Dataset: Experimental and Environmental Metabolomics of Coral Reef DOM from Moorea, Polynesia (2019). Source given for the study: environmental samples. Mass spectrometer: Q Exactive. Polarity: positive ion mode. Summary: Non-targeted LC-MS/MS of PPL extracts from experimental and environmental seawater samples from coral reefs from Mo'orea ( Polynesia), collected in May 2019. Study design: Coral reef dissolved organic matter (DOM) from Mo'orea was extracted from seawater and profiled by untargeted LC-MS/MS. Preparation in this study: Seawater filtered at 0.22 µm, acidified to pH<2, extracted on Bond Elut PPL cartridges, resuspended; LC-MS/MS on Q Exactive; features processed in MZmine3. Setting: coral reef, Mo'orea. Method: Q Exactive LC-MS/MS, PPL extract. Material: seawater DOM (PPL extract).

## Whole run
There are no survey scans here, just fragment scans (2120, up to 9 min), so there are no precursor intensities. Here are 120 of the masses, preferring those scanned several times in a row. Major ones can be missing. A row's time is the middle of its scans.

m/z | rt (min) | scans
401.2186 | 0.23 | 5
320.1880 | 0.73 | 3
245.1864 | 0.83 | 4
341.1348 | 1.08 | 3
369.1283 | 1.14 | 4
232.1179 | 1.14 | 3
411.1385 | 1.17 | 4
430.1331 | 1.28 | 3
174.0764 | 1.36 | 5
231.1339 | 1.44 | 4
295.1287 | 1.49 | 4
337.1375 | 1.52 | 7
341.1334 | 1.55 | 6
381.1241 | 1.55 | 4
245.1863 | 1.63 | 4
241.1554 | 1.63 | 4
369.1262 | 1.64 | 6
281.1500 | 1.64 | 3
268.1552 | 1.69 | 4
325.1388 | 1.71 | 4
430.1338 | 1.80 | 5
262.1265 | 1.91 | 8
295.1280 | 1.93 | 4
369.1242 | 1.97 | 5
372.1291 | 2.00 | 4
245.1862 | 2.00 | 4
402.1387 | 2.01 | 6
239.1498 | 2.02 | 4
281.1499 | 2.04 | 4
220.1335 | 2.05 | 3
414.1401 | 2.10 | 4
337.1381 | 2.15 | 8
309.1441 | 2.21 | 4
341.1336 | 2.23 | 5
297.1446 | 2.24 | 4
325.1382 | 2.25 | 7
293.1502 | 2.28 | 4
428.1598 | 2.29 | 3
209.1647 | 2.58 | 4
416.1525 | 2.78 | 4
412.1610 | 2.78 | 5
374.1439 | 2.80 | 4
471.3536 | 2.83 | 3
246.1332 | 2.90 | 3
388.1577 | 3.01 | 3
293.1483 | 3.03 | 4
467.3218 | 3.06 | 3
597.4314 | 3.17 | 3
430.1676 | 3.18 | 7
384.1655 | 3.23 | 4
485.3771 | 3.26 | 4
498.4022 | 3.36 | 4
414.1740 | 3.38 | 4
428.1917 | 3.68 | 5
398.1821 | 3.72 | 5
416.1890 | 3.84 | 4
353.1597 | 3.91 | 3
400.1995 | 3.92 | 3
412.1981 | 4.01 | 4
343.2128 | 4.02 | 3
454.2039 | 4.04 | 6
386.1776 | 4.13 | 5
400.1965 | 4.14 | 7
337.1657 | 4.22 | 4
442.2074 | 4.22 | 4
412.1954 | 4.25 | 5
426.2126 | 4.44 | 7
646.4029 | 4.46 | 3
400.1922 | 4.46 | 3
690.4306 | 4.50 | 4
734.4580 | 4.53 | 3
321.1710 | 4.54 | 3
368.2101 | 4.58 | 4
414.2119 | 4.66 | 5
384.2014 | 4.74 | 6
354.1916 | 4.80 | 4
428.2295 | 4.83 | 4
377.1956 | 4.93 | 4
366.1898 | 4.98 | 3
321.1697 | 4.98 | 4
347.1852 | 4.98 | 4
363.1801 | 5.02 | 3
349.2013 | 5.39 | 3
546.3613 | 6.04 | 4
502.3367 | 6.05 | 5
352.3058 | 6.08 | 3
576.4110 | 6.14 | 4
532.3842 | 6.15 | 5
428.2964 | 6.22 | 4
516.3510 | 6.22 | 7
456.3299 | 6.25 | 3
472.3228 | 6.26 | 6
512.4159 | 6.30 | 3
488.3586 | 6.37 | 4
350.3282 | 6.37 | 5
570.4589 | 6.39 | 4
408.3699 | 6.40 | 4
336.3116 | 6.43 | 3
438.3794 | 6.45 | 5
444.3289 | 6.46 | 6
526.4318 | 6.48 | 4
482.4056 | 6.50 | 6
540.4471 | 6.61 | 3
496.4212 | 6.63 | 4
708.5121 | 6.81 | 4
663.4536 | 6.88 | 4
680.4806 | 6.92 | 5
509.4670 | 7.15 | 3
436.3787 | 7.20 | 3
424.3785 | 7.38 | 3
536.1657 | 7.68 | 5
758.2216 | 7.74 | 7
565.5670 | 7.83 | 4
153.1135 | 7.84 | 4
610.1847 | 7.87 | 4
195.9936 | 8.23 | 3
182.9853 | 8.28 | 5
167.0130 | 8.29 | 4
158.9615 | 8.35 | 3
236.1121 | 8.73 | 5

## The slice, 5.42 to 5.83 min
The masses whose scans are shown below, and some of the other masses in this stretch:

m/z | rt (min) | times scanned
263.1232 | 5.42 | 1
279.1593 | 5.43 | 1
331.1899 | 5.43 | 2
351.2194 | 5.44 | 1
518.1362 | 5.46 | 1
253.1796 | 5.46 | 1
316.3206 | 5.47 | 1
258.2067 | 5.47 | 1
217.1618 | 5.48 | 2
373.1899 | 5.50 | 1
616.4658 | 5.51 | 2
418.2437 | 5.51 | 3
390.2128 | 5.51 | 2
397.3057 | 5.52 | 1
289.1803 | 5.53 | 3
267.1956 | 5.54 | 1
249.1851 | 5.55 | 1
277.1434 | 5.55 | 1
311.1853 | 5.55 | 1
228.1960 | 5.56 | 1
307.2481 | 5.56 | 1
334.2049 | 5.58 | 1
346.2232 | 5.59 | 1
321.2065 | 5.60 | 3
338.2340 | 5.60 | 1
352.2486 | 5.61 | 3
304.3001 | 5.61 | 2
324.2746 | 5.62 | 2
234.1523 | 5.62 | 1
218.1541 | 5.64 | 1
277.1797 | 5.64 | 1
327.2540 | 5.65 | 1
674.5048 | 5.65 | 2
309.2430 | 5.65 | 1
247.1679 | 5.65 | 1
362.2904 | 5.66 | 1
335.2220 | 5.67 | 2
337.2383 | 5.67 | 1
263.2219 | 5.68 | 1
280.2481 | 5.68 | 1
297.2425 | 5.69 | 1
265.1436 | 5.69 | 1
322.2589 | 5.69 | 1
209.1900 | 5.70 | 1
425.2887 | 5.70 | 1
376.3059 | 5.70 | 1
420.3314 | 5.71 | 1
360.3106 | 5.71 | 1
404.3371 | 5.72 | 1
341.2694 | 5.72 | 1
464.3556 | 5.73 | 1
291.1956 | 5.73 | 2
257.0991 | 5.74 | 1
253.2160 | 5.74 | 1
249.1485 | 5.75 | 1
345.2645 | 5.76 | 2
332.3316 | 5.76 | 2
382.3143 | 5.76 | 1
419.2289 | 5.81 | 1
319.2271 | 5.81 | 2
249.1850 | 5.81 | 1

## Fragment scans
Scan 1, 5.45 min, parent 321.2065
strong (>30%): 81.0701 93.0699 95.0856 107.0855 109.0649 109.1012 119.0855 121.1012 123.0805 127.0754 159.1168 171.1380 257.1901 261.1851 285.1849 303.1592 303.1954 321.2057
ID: Peaks explained: 303.1954 C19H27O3+, 171.1380 C10H19O2+. The ion is C19H29O4+.

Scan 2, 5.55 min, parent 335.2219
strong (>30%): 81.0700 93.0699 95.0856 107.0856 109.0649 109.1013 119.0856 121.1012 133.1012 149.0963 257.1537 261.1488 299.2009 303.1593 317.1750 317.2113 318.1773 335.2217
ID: The ion is C20H31O4+.

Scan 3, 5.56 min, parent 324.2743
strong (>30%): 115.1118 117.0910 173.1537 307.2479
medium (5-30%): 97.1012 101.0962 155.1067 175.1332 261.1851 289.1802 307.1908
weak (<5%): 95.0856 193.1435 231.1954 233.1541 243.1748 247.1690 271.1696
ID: Assigned ions: 307.2479 C16H35O5+, 173.1537 C10H21O2+, 117.0910 C6H13O2+, 115.1118 C7H15O+. C16H38NO5+; most likely C16H34O5 as [M+NH4]+. No structure assigned. Class: Organooxygen compounds.
Structure candidates for C16H34O5 [M+NH4]+, most likely first:
  45% CCCCOCC(C)OCC(C)OCC(C)OCC(C)O
  16% 3-[3-[3-(3-butoxypropoxy)propoxy]propoxy]propan-1-ol, CCCCOCCCOCCCOCCCOCCCO
  4% 2-[2-[2-(2-butoxypropoxy)propoxy]propoxy]propan-1-ol, CCCCOC(C)COC(C)COC(C)COC(C)CO
  35% something else

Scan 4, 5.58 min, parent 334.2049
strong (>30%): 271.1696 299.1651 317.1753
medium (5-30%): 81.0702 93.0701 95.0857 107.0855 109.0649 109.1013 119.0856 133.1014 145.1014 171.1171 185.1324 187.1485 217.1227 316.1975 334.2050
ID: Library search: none. Formula: undetermined. Small ions: 119.0856 C9H11+, 107.0855 C8H11+, 95.0857 C7H11+, 93.0701 C7H9+, 81.0702 C6H9+.

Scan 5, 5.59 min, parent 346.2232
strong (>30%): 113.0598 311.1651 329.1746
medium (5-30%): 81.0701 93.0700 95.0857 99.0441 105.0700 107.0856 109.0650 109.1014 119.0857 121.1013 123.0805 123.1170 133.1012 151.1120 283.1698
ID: Tentative composition C17H32NO6+. This spectrum alone may not be enough to confirm it.

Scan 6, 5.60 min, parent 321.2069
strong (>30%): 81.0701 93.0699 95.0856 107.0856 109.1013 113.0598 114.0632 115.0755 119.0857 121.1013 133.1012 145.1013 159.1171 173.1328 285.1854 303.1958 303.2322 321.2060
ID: Peaks explained: 303.1958 C19H27O3+, 113.0598 C6H9O2+, 109.1013 C8H13+, 107.0856 C8H11+, 95.0856 C7H11+, 81.0701 C6H9+. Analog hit: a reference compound | CC1CCC2(CO)C(C(=O)O)=CCCC2C1(C)CCC(CO)CCO | [M+H-2H2O]+ | delta +1.9793 | +O -CH2. That gives C19H29O4+. The link is tentative.

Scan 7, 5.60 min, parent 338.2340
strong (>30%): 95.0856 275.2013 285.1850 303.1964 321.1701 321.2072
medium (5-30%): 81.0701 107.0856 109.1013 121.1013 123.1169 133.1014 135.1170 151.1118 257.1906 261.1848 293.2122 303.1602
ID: Assigned product ions: 321.2072 C19H29O4+, 303.1964 C19H27O3+, 285.1850 C19H25O2+, 275.2013 C18H27O2+. C19H32NO4+; most likely C19H28O4 as [M+NH4]+. No structure assigned.

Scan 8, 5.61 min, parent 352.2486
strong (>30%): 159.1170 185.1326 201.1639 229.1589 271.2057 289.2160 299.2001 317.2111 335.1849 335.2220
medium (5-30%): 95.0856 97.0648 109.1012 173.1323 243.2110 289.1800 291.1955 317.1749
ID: Assigned product ions: 317.2111 C20H29O3+, 271.2057 C19H27O+, 159.1170 C12H15+. C20H34NO4+; most likely C20H30O4 as [M+NH4]+. No structure assigned.

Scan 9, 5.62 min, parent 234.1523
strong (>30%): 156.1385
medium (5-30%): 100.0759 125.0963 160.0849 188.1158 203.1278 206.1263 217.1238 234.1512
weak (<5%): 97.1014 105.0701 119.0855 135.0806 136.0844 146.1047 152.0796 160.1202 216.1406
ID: Tentative composition C11H24NO2S+. This spectrum alone may not be enough to confirm it.

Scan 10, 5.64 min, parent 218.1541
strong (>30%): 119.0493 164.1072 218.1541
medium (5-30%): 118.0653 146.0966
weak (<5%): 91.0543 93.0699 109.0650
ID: Fragments: 164.1072 C10H14NO+, 146.0966 C10H12N+, 119.0493 C8H7O+, 118.0653 C8H8N+. C14H20NO+; most likely C14H19NO as [M+H]+. No structure assigned.

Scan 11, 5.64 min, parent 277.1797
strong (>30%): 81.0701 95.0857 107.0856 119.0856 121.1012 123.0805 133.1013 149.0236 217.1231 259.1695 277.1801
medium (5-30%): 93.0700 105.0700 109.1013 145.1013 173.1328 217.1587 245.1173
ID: Assigned product ions: 259.1695 C17H23O2+, 149.0236 C8H5O3+, 133.1013 C10H13+, 123.0805 C8H11O+, 121.1012 C9H13+, 107.0856 C8H11+. The ion is C17H25O3+.

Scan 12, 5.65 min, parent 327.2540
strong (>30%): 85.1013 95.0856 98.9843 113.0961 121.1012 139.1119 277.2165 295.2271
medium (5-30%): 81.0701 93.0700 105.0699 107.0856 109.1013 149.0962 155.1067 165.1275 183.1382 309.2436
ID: Fragments: 113.0961 C7H13O+, 85.1013 C6H13+. C19H35O4+; most likely C19H34O4 as [M+H]+. No structure assigned.

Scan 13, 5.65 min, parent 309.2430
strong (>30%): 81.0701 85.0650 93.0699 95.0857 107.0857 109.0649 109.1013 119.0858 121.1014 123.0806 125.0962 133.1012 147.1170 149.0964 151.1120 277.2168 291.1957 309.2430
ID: Appears at about the same time as scan 12, and together they fit one molecule, C19H34O4, as [M+H]+ there and [M+H-H2O]+ here. So this ion is probably C19H33O3+.

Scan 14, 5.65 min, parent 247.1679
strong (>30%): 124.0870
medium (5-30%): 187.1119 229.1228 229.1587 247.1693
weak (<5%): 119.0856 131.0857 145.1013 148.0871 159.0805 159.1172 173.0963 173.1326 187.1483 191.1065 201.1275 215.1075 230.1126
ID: The ion at 124.0870 would be the monomer if this is a proton-bound dimer. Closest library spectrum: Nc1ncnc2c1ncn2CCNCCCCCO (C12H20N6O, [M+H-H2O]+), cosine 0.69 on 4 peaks; too weak to name it. Formula: undetermined. Small ions: 124.0870 C6H10N3+.

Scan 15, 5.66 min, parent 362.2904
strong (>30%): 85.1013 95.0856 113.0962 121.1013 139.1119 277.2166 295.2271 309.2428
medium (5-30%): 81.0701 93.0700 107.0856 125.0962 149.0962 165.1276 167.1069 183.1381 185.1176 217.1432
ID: Fragments: 309.2428 C19H33O3+, 295.2271 C18H31O3+, 277.2166 C18H29O2+. Tentatively the lipid FA 18:1;O3 methyl ester (C19H36O5, [M+NH4]+).

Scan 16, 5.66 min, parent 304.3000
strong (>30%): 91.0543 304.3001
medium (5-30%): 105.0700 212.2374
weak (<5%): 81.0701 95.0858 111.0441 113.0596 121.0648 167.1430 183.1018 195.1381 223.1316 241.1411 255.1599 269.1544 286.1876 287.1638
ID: Assigned ions: 212.2374 C14H30N+, 105.0700 C8H9+, 91.0543 C7H7+. [M]+ of C21H38N: Benzododecinium, CCCCCCCCCCCC[N+](C)(C)Cc1ccccc1, or an isomer much like it. Class: Benzene and substituted derivatives.

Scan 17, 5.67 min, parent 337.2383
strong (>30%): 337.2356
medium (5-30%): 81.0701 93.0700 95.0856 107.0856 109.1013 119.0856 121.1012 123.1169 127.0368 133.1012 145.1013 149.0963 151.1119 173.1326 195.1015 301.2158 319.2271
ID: Assigned ions: 319.2271 C20H31O3+, 151.1119 C10H15O+. The ion is C20H33O4+.

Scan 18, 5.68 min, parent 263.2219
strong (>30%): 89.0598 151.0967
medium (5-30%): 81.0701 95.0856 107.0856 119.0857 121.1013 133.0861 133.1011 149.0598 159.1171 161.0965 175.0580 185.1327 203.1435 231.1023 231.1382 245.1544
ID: Assigned ions: 151.0967 C6H15O4+, 119.0857 C9H11+, 107.0856 C8H11+, 95.0856 C7H11+. C14H31O4+; most likely C14H30O4 as [M+H]+. No structure assigned. Class: Organooxygen compounds.
Structure candidates for C14H30O4 [M+H]+, most likely first:
  14% 2-[2-(2-octoxyethoxy)ethoxy]ethanol, CCCCCCCCOCCOCCOCCO
  86% something else

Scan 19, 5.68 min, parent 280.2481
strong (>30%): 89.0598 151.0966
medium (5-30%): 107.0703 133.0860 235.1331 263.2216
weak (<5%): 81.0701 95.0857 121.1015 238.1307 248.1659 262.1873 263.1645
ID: Appears at about the same time as scan 18, and the two masses fit one molecule, C14H30O4, as [M+H]+ there and [M+NH4]+ here. So this ion is probably C14H34NO4+.
Structure candidates for C14H30O4 [M+NH4]+, most likely first:
  43% 2-[2-(2-octoxyethoxy)ethoxy]ethanol, CCCCCCCCOCCOCCOCCO
  57% something else

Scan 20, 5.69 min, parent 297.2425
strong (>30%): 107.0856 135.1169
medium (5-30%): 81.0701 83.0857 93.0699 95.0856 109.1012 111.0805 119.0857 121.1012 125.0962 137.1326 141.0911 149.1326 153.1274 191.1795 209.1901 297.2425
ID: Fragments: 191.1795 C14H23+, 135.1169 C10H15+, 107.0856 C8H11+. The ion is C18H33O3+.

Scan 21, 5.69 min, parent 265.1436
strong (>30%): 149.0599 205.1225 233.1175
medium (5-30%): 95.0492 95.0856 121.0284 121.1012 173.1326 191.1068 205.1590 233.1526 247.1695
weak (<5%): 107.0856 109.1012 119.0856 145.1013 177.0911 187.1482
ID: Fragment formulas: 233.1175 C14H17O3+, 205.1225 C13H17O2+. C15H21O4+; most likely C15H20O4 as [M+H]+. No structure assigned. Class: Organooxygen compounds.
Structure candidates for C15H20O4 [M+H]+, most likely first:
  44% methyl 6-(4-ethoxyphenyl)-6-oxohexanoate, CCOc1ccc(C(=O)CCCCC(=O)OC)cc1
  56% something else

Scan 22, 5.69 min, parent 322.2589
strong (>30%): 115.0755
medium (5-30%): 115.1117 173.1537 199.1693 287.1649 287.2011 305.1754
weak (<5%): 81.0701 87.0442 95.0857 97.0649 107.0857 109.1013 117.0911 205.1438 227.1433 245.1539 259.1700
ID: Fragments: 173.1537 C10H21O2+, 115.1117 C7H15O+, 115.0755 C6H11O2+. C16H36NO5+; most likely C16H32O5 as [M+NH4]+. No structure assigned.

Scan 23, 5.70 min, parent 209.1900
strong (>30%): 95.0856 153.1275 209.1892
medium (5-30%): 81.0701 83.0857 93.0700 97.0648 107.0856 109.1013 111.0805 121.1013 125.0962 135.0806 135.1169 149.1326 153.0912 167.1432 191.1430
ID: Assigned ions: 153.1275 C10H17O+, 135.1169 C10H15+, 125.0962 C8H13O+, 109.1013 C8H13+, 107.0856 C8H11+, 95.0856 C7H11+. The ion is C14H25O+.

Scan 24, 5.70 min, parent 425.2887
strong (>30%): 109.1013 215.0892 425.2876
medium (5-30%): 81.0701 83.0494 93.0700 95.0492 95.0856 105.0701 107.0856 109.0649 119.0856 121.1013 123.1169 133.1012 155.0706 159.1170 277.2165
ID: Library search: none. Formula: undetermined. Small ions: 155.0706 C8H11O3+, 121.1013 C9H13+, 109.1013 C8H13+, 95.0856 C7H11+, 95.0492 C6H7O+.

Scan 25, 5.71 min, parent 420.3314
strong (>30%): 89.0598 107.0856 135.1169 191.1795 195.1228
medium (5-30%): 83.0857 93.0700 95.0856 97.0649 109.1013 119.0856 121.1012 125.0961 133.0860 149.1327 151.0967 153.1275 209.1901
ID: Fragment formulas: 195.1228 C8H19O5+, 191.1795 C14H23+, 135.1169 C10H15+, 107.0856 C8H11+. C22H46NO6+; most likely C22H42O6 as [M+NH4]+. No structure assigned.

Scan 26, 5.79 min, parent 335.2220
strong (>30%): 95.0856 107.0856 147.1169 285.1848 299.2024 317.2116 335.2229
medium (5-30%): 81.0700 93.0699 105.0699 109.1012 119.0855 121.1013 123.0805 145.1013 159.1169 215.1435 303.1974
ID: Comes out with scan 8, and together they fit one molecule, C20H30O4, as [M+NH4]+ there and [M+H]+ here. That would make the ion C20H31O4+.

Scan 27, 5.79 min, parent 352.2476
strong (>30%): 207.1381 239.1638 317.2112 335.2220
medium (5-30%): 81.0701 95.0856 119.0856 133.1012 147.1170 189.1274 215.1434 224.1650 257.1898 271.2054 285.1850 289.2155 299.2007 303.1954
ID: Assigned product ions: 335.2220 C20H31O4+, 317.2112 C20H29O3+, 239.1638 C14H23O3+. C20H34NO4+; most likely C20H30O4 as [M+NH4]+. No structure assigned.

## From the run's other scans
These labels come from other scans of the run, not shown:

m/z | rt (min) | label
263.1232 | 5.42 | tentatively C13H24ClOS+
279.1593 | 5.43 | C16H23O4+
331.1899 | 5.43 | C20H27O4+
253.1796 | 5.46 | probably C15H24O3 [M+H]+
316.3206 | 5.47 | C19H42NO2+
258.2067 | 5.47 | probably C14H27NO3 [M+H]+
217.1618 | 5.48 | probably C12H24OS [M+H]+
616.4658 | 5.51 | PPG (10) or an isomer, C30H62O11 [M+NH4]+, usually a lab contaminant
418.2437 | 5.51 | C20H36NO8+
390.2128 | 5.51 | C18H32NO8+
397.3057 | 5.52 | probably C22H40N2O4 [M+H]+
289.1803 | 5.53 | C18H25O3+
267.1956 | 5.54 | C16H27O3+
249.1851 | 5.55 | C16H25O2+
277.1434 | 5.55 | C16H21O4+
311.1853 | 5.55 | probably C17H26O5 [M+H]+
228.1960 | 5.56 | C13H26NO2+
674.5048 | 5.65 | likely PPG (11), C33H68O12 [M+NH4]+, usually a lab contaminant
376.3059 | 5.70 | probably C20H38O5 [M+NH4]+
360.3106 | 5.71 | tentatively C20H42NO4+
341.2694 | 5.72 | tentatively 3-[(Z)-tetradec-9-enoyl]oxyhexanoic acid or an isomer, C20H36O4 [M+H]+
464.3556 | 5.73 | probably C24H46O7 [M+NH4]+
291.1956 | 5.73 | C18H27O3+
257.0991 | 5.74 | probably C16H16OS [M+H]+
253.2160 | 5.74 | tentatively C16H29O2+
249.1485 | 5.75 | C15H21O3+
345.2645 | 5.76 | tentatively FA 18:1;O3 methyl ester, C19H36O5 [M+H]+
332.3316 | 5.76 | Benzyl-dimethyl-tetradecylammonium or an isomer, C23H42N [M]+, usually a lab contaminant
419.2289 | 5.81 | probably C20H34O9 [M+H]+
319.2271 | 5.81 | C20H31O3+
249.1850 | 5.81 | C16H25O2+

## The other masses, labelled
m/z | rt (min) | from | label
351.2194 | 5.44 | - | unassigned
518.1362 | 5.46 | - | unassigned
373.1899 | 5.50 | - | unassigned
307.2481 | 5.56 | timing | probably [M+H]+ of the molecule that gives 324.2746 (C16H34O5)
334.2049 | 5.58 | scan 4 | unassigned
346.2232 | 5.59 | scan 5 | tentatively C17H32NO6+
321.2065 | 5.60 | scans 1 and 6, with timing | probably [M+H]+ of the molecule that gives 338.2340 (C19H28O4)
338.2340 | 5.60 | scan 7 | probably C19H28O4 [M+NH4]+
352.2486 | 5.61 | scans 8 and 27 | probably C20H30O4 [M+NH4]+
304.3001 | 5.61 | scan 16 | Benzododecinium or an isomer, C21H38N [M]+, usually a lab contaminant
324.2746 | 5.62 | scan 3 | probably C16H34O5 [M+NH4]+
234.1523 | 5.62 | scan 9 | tentatively C11H24NO2S+
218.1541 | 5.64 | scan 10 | probably C14H19NO [M+H]+
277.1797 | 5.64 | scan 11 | C17H25O3+
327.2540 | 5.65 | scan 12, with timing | probably [M+H-H2O]+ of the molecule that gives 362.2904 (tentatively FA 18:1;O3 methyl ester)
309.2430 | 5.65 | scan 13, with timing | probably [M+H-2H2O]+ of the molecule that gives 362.2904 (tentatively FA 18:1;O3 methyl ester)
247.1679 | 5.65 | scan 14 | unassigned
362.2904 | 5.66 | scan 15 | tentatively FA 18:1;O3 methyl ester, C19H36O5 [M+NH4]+
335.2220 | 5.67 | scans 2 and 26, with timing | probably [M+H]+ of the molecule that gives 352.2486 (C20H30O4)
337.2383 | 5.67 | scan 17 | C20H33O4+
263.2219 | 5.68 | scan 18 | probably C14H30O4 [M+H]+
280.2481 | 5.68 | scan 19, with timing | probably [M+NH4]+ of the molecule that gives 263.2219 (C14H30O4)
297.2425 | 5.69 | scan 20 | C18H33O3+
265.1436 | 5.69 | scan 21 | probably C15H20O4 [M+H]+
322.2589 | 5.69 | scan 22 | probably C16H32O5 [M+NH4]+
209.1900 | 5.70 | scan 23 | C14H25O+
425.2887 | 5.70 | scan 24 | unassigned
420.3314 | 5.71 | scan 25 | probably C22H42O6 [M+NH4]+
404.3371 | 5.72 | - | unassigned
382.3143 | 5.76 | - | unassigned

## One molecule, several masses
- At 5.60 min, 2 masses probably come from one molecule, C19H28O4: 338.2340 [M+NH4]+ and 321.2065 [M+H]+.
- At 5.61 min, 2 masses probably come from one molecule, C20H30O4: 352.2486 [M+NH4]+ and 335.2220 [M+H]+.
- At 5.62 min, 2 masses probably come from one molecule, C16H34O5: 324.2746 [M+NH4]+ and 307.2481 [M+H]+.
- At 5.66 min, 3 masses probably come from one molecule, tentatively FA 18:1;O3 methyl ester (C19H36O5): 362.2904 [M+NH4]+, 327.2540 [M+H-H2O]+ and 309.2430 [M+H-2H2O]+.
- At 5.68 min, 2 masses probably come from one molecule, C14H30O4: 263.2219 [M+H]+ and 280.2481 [M+NH4]+.